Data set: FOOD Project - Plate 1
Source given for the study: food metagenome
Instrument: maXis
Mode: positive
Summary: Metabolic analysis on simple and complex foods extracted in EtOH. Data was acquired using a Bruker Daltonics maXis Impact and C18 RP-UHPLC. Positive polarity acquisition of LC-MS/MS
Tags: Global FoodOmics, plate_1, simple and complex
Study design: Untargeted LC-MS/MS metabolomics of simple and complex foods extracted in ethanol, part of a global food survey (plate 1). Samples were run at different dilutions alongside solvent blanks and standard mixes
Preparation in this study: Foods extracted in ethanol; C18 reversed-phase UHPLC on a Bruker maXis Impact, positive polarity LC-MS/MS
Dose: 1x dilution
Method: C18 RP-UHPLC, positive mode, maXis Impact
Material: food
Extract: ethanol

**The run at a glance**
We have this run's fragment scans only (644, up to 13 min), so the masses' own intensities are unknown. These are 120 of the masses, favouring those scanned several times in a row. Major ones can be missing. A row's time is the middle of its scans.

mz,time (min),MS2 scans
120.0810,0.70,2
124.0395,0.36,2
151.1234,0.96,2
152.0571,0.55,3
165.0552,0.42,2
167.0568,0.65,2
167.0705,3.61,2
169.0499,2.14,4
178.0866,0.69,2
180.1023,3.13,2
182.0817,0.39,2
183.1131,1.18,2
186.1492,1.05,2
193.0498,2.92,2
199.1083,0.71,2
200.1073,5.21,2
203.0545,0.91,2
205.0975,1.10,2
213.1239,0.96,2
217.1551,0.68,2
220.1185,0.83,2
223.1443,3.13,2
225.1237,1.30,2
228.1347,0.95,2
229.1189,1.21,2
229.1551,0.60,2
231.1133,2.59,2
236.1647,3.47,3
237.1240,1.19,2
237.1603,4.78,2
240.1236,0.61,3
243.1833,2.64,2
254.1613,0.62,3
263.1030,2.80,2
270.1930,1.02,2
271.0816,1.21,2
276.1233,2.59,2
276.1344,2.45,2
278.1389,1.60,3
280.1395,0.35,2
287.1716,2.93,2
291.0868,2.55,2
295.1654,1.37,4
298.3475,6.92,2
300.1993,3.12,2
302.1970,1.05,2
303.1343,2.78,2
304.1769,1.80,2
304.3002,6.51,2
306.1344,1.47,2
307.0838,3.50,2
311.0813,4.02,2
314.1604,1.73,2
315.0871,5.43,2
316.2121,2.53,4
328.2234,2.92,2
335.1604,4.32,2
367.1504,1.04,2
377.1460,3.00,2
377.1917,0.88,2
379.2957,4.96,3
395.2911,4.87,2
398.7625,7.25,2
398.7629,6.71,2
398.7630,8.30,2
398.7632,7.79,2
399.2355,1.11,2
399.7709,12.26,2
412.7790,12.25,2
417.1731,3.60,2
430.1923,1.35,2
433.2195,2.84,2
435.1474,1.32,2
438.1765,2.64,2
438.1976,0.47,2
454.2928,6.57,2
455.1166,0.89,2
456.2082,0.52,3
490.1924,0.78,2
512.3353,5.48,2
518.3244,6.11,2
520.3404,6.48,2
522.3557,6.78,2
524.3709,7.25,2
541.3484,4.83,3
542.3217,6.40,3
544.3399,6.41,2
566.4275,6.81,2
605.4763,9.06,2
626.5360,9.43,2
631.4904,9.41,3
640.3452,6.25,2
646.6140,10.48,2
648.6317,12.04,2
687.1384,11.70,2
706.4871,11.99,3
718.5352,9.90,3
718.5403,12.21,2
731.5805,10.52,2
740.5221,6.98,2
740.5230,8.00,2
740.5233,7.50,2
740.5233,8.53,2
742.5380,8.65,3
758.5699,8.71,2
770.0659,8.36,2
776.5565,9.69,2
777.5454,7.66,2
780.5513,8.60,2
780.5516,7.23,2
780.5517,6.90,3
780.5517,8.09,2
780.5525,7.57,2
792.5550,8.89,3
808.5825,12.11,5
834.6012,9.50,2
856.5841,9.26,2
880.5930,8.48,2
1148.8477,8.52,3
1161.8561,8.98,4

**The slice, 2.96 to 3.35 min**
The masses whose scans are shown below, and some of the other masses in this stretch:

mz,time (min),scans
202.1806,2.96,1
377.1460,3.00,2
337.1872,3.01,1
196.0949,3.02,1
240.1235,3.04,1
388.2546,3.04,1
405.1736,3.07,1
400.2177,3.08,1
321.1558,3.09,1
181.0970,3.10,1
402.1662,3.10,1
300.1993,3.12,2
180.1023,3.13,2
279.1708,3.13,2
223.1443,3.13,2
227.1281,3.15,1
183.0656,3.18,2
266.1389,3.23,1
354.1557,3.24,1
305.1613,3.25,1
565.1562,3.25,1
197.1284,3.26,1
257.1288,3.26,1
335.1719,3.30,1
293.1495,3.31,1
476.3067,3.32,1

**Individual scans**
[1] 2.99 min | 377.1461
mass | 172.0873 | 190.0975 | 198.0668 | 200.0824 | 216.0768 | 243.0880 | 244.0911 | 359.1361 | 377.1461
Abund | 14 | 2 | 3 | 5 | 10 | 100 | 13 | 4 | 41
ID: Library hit: Riboflavin; C17H20N4O6; [M+H]+; Cc1cc2nc3c(=O)[nH]c(=O)nc-3n(CC(O)C(O)C(O)CO)c2cc1C. A positional isomer or stereoisomer could give the same spectrum. (Organoheterocyclic compounds > Pteridines and derivatives).
Assigned peaks:
172.0873: C10H10N3+
198.0668: C11H8N3O+
200.0824: C11H10N3O+
243.0880: C12H11N4O2+ (*n1c2nc(=O)[nH]c(=O)c-2nc2cc(C)c(C)cc21)
359.1361: C17H19N4O5+ (H2O lost)
377.1461: C17H21N4O6+ precursor

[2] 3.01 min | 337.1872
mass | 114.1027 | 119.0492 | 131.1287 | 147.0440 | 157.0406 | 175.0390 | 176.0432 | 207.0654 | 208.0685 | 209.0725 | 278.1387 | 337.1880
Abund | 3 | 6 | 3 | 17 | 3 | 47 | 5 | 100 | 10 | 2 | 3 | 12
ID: [M+H]+ of C16H24N4O4; best candidate, uncertain: Sinapoylagmatine, COc1cc(C=CC(=O)NCCCCN=C(N)N)cc(OC)c1O. Class: Cinnamic acids and derivatives.
Assigned peaks:
119.0492: C8H7O+
147.0440: C9H7O2+
175.0390: C10H7O3+
207.0654: C11H11O4+
337.1880: C16H25N4O4+ precursor
Structure candidates for C16H24N4O4 [M+H]+, most likely first:
66% Sinapoylagmatine, COc1cc(C=CC(=O)NCCCCN=C(N)N)cc(OC)c1O
34% not listed

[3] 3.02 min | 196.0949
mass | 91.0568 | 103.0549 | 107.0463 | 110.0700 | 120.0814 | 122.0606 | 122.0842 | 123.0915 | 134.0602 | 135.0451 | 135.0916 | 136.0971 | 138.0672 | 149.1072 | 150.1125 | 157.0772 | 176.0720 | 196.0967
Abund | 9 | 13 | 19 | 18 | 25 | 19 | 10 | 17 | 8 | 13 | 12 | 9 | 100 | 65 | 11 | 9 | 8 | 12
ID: Low-mass fragments fit 123.0915 C7H11N2+, 122.0606 C7H8NO+.

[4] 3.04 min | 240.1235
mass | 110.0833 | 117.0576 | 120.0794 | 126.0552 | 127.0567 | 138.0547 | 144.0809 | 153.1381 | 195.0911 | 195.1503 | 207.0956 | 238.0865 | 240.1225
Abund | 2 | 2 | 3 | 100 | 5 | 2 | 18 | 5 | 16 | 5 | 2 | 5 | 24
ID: Likely formula C12H17NO4 ([M+H]+, ion C12H18NO4+).
Assigned peaks:
126.0552: C6H8NO2+
144.0809: C10H10N+
240.1225: C12H18NO4+ precursor

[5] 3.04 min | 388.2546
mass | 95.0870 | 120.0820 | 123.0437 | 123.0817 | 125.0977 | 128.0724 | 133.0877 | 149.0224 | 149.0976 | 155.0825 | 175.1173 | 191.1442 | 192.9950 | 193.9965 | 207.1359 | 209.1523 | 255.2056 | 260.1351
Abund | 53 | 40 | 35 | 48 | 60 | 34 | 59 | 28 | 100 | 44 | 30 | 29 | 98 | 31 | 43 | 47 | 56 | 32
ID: Unassigned.

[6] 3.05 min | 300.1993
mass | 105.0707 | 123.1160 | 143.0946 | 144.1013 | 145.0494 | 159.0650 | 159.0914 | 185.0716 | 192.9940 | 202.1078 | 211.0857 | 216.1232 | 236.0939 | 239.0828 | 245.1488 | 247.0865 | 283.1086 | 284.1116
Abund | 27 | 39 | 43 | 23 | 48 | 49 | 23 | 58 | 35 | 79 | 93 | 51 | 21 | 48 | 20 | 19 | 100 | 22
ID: No confident match or formula.

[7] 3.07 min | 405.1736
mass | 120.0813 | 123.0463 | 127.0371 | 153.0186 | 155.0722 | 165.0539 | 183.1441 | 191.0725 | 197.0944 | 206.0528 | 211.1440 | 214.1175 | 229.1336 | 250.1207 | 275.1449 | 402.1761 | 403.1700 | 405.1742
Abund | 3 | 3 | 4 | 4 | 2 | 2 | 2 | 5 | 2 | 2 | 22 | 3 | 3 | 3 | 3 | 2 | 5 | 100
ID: Low-mass fragments fit 120.0813 C8H10N+.

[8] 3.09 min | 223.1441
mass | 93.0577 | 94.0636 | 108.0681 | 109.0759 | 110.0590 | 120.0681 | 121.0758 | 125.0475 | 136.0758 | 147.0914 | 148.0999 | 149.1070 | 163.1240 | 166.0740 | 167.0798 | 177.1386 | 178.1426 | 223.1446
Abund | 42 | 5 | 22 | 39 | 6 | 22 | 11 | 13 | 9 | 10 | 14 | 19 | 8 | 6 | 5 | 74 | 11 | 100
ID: The ion is C12H19N2O2+. Class: Carboxylic acids and derivatives.
Assigned peaks:
93.0577: C6H7N+•
108.0681: C6H8N2+•
109.0759: C6H9N2+
120.0681: C7H8N2+•
121.0758: C7H9N2+
125.0475: C6H7NO2+•
136.0758: C8H10NO+ (C4H9NO lost)
147.0914: C9H11N2+ (C3H8O2 lost)
148.0999: C9H12N2+•
149.1070: C9H13N2+ (C3H6O2 lost)
163.1240: C10H15N2+ (C2H4O2 lost)
177.1386: C11H17N2+ (CH2O2 lost)
223.1446: C12H19N2O2+ precursor

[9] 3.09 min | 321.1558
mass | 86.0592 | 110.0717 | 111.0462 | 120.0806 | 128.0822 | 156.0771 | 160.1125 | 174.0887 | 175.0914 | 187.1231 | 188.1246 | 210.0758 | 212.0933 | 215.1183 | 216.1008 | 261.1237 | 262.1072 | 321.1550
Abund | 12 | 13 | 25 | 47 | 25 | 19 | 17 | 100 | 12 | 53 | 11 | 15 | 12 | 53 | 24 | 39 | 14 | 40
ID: Likely formula C15H20N4O4 ([M+H]+, ion C15H21N4O4+).
Assigned peaks:
110.0717: C5H8N3+
120.0806: C8H10N+
128.0822: C5H10N3O+
156.0771: C6H10N3O2+
160.1125: C11H14N+
187.1231: C12H15N2+
210.0758: C10H12NO4+
215.1183: C13H15N2O+
216.1008: C11H12N4O+•
261.1237: C14H17N2O3+ (CH4N2O lost)
262.1072: C14H16NO4+ (CH5N3 lost)
321.1550: C15H21N4O4+ precursor
Structure candidates for C15H20N4O4 [M+H]+, most likely first:
17% NC(N)=NCCCC(=O)C(=O)NC(Cc1ccccc1)C(=O)O (in silico)
83% not listed

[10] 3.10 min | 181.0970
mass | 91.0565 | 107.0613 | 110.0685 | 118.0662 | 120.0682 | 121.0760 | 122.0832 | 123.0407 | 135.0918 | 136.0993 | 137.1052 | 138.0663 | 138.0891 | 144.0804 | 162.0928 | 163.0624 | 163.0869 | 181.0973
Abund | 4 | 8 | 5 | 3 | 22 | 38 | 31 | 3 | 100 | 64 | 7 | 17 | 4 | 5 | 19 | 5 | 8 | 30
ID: The ion is C9H13N2O2+.
Assigned peaks:
107.0613: C6H7N2+ (C3H6O2 lost)
120.0682: C7H8N2+•
121.0760: C7H9N2+ (C2H4O2 lost)
122.0832: C7H10N2+•
135.0918: C8H11N2+ (CH2O2 lost)
136.0993: C8H12N2+•
163.0869: C9H11N2O+ (H2O lost)
181.0973: C9H13N2O2+ precursor

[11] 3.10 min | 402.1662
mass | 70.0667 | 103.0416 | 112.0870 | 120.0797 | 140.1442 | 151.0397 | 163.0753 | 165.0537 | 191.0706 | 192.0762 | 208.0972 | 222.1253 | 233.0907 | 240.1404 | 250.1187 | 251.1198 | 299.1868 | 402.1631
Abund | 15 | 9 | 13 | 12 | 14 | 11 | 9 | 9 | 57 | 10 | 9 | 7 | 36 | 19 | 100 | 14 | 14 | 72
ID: Low-mass fragments fit 140.1442 C9H18N+, 112.0870 C5H10N3+.

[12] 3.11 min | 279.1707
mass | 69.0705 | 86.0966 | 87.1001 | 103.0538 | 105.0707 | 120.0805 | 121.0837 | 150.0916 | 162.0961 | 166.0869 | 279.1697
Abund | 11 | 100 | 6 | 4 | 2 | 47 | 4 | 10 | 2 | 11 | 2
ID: [M+H]+ of C15H22N2O3. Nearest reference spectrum H-Leu-Phe-OH, C(c1ccccc1)C(NC(=O)C(N)CC(C)C)C(=O)O; the fit is partial, so an isomer is as likely. Class: Carboxylic acids and derivatives.
Assigned peaks:
69.0705: C5H9+
86.0966: C5H12N+
120.0805: C8H10N+
166.0869: C9H12NO2+
279.1697: C15H23N2O3+ precursor

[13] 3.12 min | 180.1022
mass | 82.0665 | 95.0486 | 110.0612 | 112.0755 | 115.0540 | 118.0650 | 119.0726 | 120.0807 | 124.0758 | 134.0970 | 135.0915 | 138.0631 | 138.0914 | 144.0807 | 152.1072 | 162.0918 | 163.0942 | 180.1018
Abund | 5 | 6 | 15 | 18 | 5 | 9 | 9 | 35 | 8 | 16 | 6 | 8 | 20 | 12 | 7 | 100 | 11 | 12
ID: Likely formula C10H13NO2 ([M+H]+, ion C10H14NO2+).
Assigned peaks:
95.0486: C6H7O+ (C4H7NO lost)
112.0755: C6H10NO+ (C4H4O lost)
115.0540: C9H7+
118.0650: C8H8N+ (C2H6O2 lost)
120.0807: C8H10N+ (C2H4O2 lost)
124.0758: C7H10NO+ (C3H4O lost)
134.0970: C9H12N+ (CH2O2 lost)
138.0914: C8H12NO+ (C2H2O lost)
144.0807: C10H10N+ (2 H2O lost)
152.1072: C9H14NO+ (CO lost)
162.0918: C10H12NO+ (H2O lost)
180.1018: C10H14NO2+ precursor

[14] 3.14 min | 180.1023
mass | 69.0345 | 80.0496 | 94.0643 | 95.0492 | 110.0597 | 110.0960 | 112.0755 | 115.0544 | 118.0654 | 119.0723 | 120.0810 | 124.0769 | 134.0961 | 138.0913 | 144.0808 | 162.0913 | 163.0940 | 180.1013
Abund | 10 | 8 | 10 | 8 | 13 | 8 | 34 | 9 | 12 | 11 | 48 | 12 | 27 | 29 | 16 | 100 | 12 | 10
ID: Likely formula C10H13NO2 ([M+H]+, ion C10H14NO2+).
Assigned peaks:
69.0345: C4H5O+
80.0496: C5H6N+
94.0643: C6H8N+ (C4H6O2 lost)
95.0492: C6H7O+ (C4H7NO lost)
110.0597: C6H8NO+ (C4H6O lost)
110.0960: C7H12N+ (C3H2O2 lost)
112.0755: C6H10NO+ (C4H4O lost)
115.0544: C9H7+
118.0654: C8H8N+ (C2H6O2 lost)
119.0723: C8H9N+•
120.0810: C8H10N+ (C2H4O2 lost)
134.0961: C9H12N+ (CH2O2 lost)
138.0913: C8H12NO+ (C2H2O lost)
144.0808: C10H10N+ (2 H2O lost)
162.0913: C10H12NO+ (H2O lost)
180.1013: C10H14NO2+ precursor

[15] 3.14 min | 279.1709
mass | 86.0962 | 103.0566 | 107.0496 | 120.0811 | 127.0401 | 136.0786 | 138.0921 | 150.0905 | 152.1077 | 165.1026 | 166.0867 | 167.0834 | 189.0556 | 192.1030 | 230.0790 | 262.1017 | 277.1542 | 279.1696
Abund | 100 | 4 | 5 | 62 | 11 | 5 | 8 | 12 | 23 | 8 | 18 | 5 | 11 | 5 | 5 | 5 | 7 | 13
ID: Likely formula C15H22N2O3 ([M+H]+, ion C15H23N2O3+). Class: Carboxylic acids and derivatives.
Assigned peaks:
86.0962: C5H12N+
107.0496: C7H7O+
120.0811: C8H10N+
138.0921: C8H12NO+
152.1077: C9H14NO+
165.1026: C9H13N2O+
166.0867: C9H12NO2+
192.1030: C11H14NO2+ (C4H9NO lost)
279.1696: C15H23N2O3+ precursor
Structure candidates for C15H22N2O3 [M+H]+, most likely first:
24% H-Leu-Phe-OH, CC(C)CC(N)C(=O)NC(Cc1ccccc1)C(=O)O
18% H-Ile-Phe, CCC(C)C(N)C(=O)NC(Cc1ccccc1)C(=O)O
58% not listed

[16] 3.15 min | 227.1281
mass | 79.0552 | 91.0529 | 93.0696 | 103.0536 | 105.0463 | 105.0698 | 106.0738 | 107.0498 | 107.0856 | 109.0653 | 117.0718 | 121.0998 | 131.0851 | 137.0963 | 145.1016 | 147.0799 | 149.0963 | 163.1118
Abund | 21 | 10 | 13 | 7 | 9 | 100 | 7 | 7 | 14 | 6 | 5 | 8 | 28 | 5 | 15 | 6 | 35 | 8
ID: Tentative: 12-hydroxyjasmonic acid (C12H18O4, [M+H]+), O=C(O)CC1CCC(=O)C1CC=CCCO, or a close isomer. (Fatty Acyls).
Assigned peaks:
79.0552: C6H7+
93.0696: C7H9+
103.0536: C8H7+
105.0698: C8H9+
107.0498: C7H7O+
107.0856: C8H11+
109.0653: C7H9O+
131.0851: C10H11+
137.0963: C9H13O+ (C3H6O3 lost)
145.1016: C11H13+
147.0799: C10H11O+
149.0963: C10H13O+ (C2H6O3 lost)
163.1118: C11H15O+ (CH2O2 + H2O lost)

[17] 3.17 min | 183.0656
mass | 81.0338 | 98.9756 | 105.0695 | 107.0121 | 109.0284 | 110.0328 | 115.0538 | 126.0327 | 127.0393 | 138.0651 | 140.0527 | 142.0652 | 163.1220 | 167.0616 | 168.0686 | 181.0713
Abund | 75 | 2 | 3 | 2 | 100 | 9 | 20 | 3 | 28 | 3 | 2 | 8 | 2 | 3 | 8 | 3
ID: Likely formula C9H10O4 ([M+H]+, ion C9H11O4+).
Assigned peaks:
81.0338: C5H5O+
109.0284: C6H5O2+ (C3H6O2 lost)
127.0393: C6H7O3+ (C3H4O lost)

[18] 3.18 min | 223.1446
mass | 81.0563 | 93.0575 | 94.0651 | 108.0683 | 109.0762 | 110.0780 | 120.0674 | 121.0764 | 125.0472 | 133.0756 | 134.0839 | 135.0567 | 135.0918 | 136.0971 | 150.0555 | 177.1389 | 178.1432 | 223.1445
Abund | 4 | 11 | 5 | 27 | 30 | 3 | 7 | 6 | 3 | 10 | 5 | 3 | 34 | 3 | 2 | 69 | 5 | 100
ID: The ion is C12H19N2O2+. Class: Carboxylic acids and derivatives.
Assigned peaks:
93.0575: C6H7N+•
94.0651: C6H8N+
108.0683: C6H8N2+•
109.0762: C6H9N2+
120.0674: C7H8N2+•
121.0764: C7H9N2+
133.0756: C8H9N2+ (C4H10O2 lost)
135.0918: C8H11N2+ (C4H8O2 lost)
177.1389: C11H17N2+ (CH2O2 lost)
223.1445: C12H19N2O2+ precursor

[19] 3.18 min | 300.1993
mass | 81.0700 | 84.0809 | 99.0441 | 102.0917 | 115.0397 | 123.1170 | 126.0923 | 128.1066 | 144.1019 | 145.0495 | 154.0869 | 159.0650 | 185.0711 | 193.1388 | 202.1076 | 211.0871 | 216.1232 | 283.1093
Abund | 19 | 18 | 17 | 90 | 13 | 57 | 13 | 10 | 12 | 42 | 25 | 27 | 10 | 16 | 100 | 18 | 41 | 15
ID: Probably not a sample metabolite as such: magnesium adduct ion, MgC12H31NO4Na+.

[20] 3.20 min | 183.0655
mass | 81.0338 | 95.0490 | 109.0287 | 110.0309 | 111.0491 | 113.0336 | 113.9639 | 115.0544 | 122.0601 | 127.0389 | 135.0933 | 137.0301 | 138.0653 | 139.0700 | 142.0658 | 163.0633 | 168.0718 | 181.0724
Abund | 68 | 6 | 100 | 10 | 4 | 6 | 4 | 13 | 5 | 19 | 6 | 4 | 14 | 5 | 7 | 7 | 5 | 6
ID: Tentative formulas, best first: C9H11O4+, score 0.85. Top candidate: [M+H]+ of C9H10O4. If C9H11O4+: peaks explained: 127.0389 C6H7O3+, 109.0287 C6H5O2+, 95.0490 C6H7O+, 81.0338 C5H5O+.

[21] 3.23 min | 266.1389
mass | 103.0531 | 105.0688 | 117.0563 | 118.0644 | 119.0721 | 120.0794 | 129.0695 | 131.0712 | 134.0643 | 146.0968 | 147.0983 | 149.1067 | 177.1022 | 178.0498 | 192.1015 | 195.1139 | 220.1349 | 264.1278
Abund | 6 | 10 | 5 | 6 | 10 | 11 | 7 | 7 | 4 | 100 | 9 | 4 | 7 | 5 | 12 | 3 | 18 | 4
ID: Ion formula probably C14H20NO4+. The call may need more than this one scan.
Assigned peaks:
118.0644: C8H8N+
129.0695: C10H9+
131.0712: C6H11O3+
146.0968: C10H12N+
178.0498: C9H8NO3+ (C5H12O lost)
192.1015: C11H14NO2+ (C3H6O2 lost)

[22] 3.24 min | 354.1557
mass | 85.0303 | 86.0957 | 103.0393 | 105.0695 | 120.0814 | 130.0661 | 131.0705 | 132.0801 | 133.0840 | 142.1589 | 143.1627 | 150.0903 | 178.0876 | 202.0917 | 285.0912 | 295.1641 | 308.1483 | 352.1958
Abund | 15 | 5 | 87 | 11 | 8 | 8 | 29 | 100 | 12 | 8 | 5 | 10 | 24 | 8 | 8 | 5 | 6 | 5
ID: Low-mass fragments fit 142.1589 C9H20N+, 132.0801 C9H10N+, 131.0705 C6H11O3+, 130.0661 C9H8N+, 120.0814 C8H10N+, 105.0695 C8H9+, 103.0393 C4H7O3+, 86.0957 C5H12N+.

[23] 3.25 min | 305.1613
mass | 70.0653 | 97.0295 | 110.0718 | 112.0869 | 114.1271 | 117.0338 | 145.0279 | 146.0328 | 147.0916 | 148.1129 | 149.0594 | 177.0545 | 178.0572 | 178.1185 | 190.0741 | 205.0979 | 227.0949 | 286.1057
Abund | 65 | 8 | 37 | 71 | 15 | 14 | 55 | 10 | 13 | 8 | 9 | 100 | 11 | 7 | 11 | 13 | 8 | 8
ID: Likely formula C15H20N4O3 ([M+H]+, ion C15H21N4O3+). Class: Cinnamic acids and derivatives.
Assigned peaks:
70.0653: C4H8N+
97.0295: C5H5O2+
110.0718: C5H8N3+
112.0869: C5H10N3+
114.1271: C7H16N+
117.0338: C8H5O+
145.0279: C9H5O2+
147.0916: C9H11N2+
148.1129: C10H14N+
149.0594: C9H9O2+
177.0545: C10H9O3+
178.1185: C6H16N3O3+
190.0741: C10H10N2O2+•
205.0979: C11H13N2O2+
Structure candidates for C15H20N4O3 [M+H]+, most likely first:
17% COc1cc(C=CC(=O)NC2CCCN2C(=N)N)ccc1O (in silico)
6% COc1ccc(C=CC(=O)NC2CCCN2C(=N)N)cc1O
77% not listed

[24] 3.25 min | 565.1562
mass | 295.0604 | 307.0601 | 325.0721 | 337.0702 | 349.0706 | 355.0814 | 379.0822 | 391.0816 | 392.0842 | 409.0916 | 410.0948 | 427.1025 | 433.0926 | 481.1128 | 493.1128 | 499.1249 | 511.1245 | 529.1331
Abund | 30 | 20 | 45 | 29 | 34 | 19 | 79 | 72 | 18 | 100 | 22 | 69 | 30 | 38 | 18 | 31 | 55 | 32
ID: The ion is C26H29O14+. Class: Flavonoids.
Assigned peaks:
295.0604: C17H11O5+
307.0601: C18H11O5+
325.0721: C18H13O6+
337.0702: C19H13O6+
355.0814: C19H15O7+
427.1025: C22H19O9+
433.0926: C24H17O8+
481.1128: C25H21O10+
493.1128: C26H21O10+
499.1249: C25H23O11+
511.1245: C26H23O11+ (3 H2O lost)
529.1331: C26H25O12+ (2 H2O lost)

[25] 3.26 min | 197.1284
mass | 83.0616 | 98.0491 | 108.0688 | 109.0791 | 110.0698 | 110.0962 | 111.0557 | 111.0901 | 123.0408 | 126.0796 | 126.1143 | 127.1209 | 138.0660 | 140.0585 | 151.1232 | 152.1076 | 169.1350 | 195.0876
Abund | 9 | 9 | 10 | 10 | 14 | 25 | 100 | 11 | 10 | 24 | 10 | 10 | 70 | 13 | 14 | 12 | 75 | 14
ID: Likely formula C10H16N2O2 ([M+H]+, ion C10H17N2O2+).

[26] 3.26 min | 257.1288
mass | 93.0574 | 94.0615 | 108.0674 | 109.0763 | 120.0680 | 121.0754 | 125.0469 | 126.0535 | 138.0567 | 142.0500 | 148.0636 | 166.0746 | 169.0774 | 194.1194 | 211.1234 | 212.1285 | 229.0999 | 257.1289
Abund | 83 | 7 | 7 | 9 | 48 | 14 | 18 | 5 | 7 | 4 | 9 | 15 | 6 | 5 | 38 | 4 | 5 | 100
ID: The ion is C15H17N2O2+. Class: Carboxylic acids and derivatives.
Assigned peaks:
93.0574: C6H7N+•
109.0763: C6H9N2+
120.0680: C7H8N2+•
121.0754: C7H9N2+
125.0469: C6H7NO2+•
148.0636: C8H8N2O+•
166.0746: C8H10N2O2+•
211.1234: C14H15N2+ (CH2O2 lost)
257.1289: C15H17N2O2+ precursor

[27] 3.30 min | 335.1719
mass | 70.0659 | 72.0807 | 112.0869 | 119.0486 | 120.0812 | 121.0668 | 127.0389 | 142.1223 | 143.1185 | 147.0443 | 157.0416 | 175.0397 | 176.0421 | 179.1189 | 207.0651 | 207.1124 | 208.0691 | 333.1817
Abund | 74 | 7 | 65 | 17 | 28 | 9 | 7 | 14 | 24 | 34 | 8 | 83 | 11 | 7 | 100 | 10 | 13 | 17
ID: Likely formula C16H22N4O4 ([M+H]+, ion C16H23N4O4+).
Assigned peaks:
70.0659: C4H8N+
72.0807: C4H10N+
112.0869: C5H10N3+
119.0486: C8H7O+
120.0812: C8H10N+
127.0389: C6H7O3+
142.1223: C8H16NO+
143.1185: C7H15N2O+
147.0443: C9H7O2+
175.0397: C10H7O3+
179.1189: C10H15N2O+
207.0651: C11H11O4+
207.1124: C11H15N2O2+
Structure candidates for C16H22N4O4 [M+H]+, most likely first:
14% COc1cc(C=CC(=O)NC2CCCN2C(=N)N)cc(OC)c1O (in silico)
86% not listed

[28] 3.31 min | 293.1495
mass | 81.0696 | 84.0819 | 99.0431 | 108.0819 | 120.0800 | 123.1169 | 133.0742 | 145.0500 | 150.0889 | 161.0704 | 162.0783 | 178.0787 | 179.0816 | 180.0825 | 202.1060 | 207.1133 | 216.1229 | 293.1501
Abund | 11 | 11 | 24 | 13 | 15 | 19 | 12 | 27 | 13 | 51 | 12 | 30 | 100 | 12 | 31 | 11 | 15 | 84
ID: Ion formula probably C15H21N2O4+.
Assigned peaks:
81.0696: C6H9+
120.0800: C8H10N+
123.1169: C9H15+
145.0500: C6H9O4+
161.0704: C9H9N2O+
162.0783: C9H10N2O+•
178.0787: C14H10+•
179.0816: C9H11N2O2+
207.1133: C11H15N2O2+ (C4H6O2 lost)
216.1229: C10H18NO4+ (C5H3N lost)
293.1501: C15H21N2O4+ precursor

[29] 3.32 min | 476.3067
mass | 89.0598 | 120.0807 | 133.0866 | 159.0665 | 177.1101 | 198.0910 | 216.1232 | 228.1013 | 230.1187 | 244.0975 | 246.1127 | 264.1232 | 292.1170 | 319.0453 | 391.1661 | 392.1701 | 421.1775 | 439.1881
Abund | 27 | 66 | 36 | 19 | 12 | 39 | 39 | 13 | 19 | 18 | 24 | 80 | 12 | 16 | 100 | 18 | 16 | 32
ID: Ion formula probably C20H46NO11+.

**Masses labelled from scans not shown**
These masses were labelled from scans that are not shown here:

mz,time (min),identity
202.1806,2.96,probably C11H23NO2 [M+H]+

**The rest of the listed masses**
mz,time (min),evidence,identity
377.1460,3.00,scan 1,"putatively Riboflavin, C17H20N4O6 [M+H]+"
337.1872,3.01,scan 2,"tentatively Sinapoylagmatine, C16H24N4O4 [M+H]+"
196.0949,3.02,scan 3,unknown
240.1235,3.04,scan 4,probably C12H17NO4 [M+H]+
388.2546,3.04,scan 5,unknown
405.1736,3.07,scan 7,unknown
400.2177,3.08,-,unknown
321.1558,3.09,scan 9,probably C15H20N4O4 [M+H]+
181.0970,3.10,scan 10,C9H13N2O2+
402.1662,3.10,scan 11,unknown
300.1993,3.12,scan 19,probably a magnesium adduct ion
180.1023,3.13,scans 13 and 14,probably C10H13NO2 [M+H]+
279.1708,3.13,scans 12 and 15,"tentatively H-Leu-Phe-OH or an isomer, C15H22N2O3 [M+H]+"
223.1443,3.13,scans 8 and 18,C12H19N2O2+
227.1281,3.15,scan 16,"tentatively 12-hydroxyjasmonic acid or an isomer, C12H18O4 [M+H]+"
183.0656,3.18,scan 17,probably C9H10O4 [M+H]+
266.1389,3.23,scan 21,tentatively C14H20NO4+
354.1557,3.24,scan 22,unknown
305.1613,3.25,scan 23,probably C15H20N4O3 [M+H]+
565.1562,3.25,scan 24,C26H29O14+
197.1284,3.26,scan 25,probably C10H16N2O2 [M+H]+
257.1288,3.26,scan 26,C15H17N2O2+
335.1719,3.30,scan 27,probably C16H22N4O4 [M+H]+
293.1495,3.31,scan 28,tentatively C15H21N2O4+
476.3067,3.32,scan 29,tentatively C20H46NO11+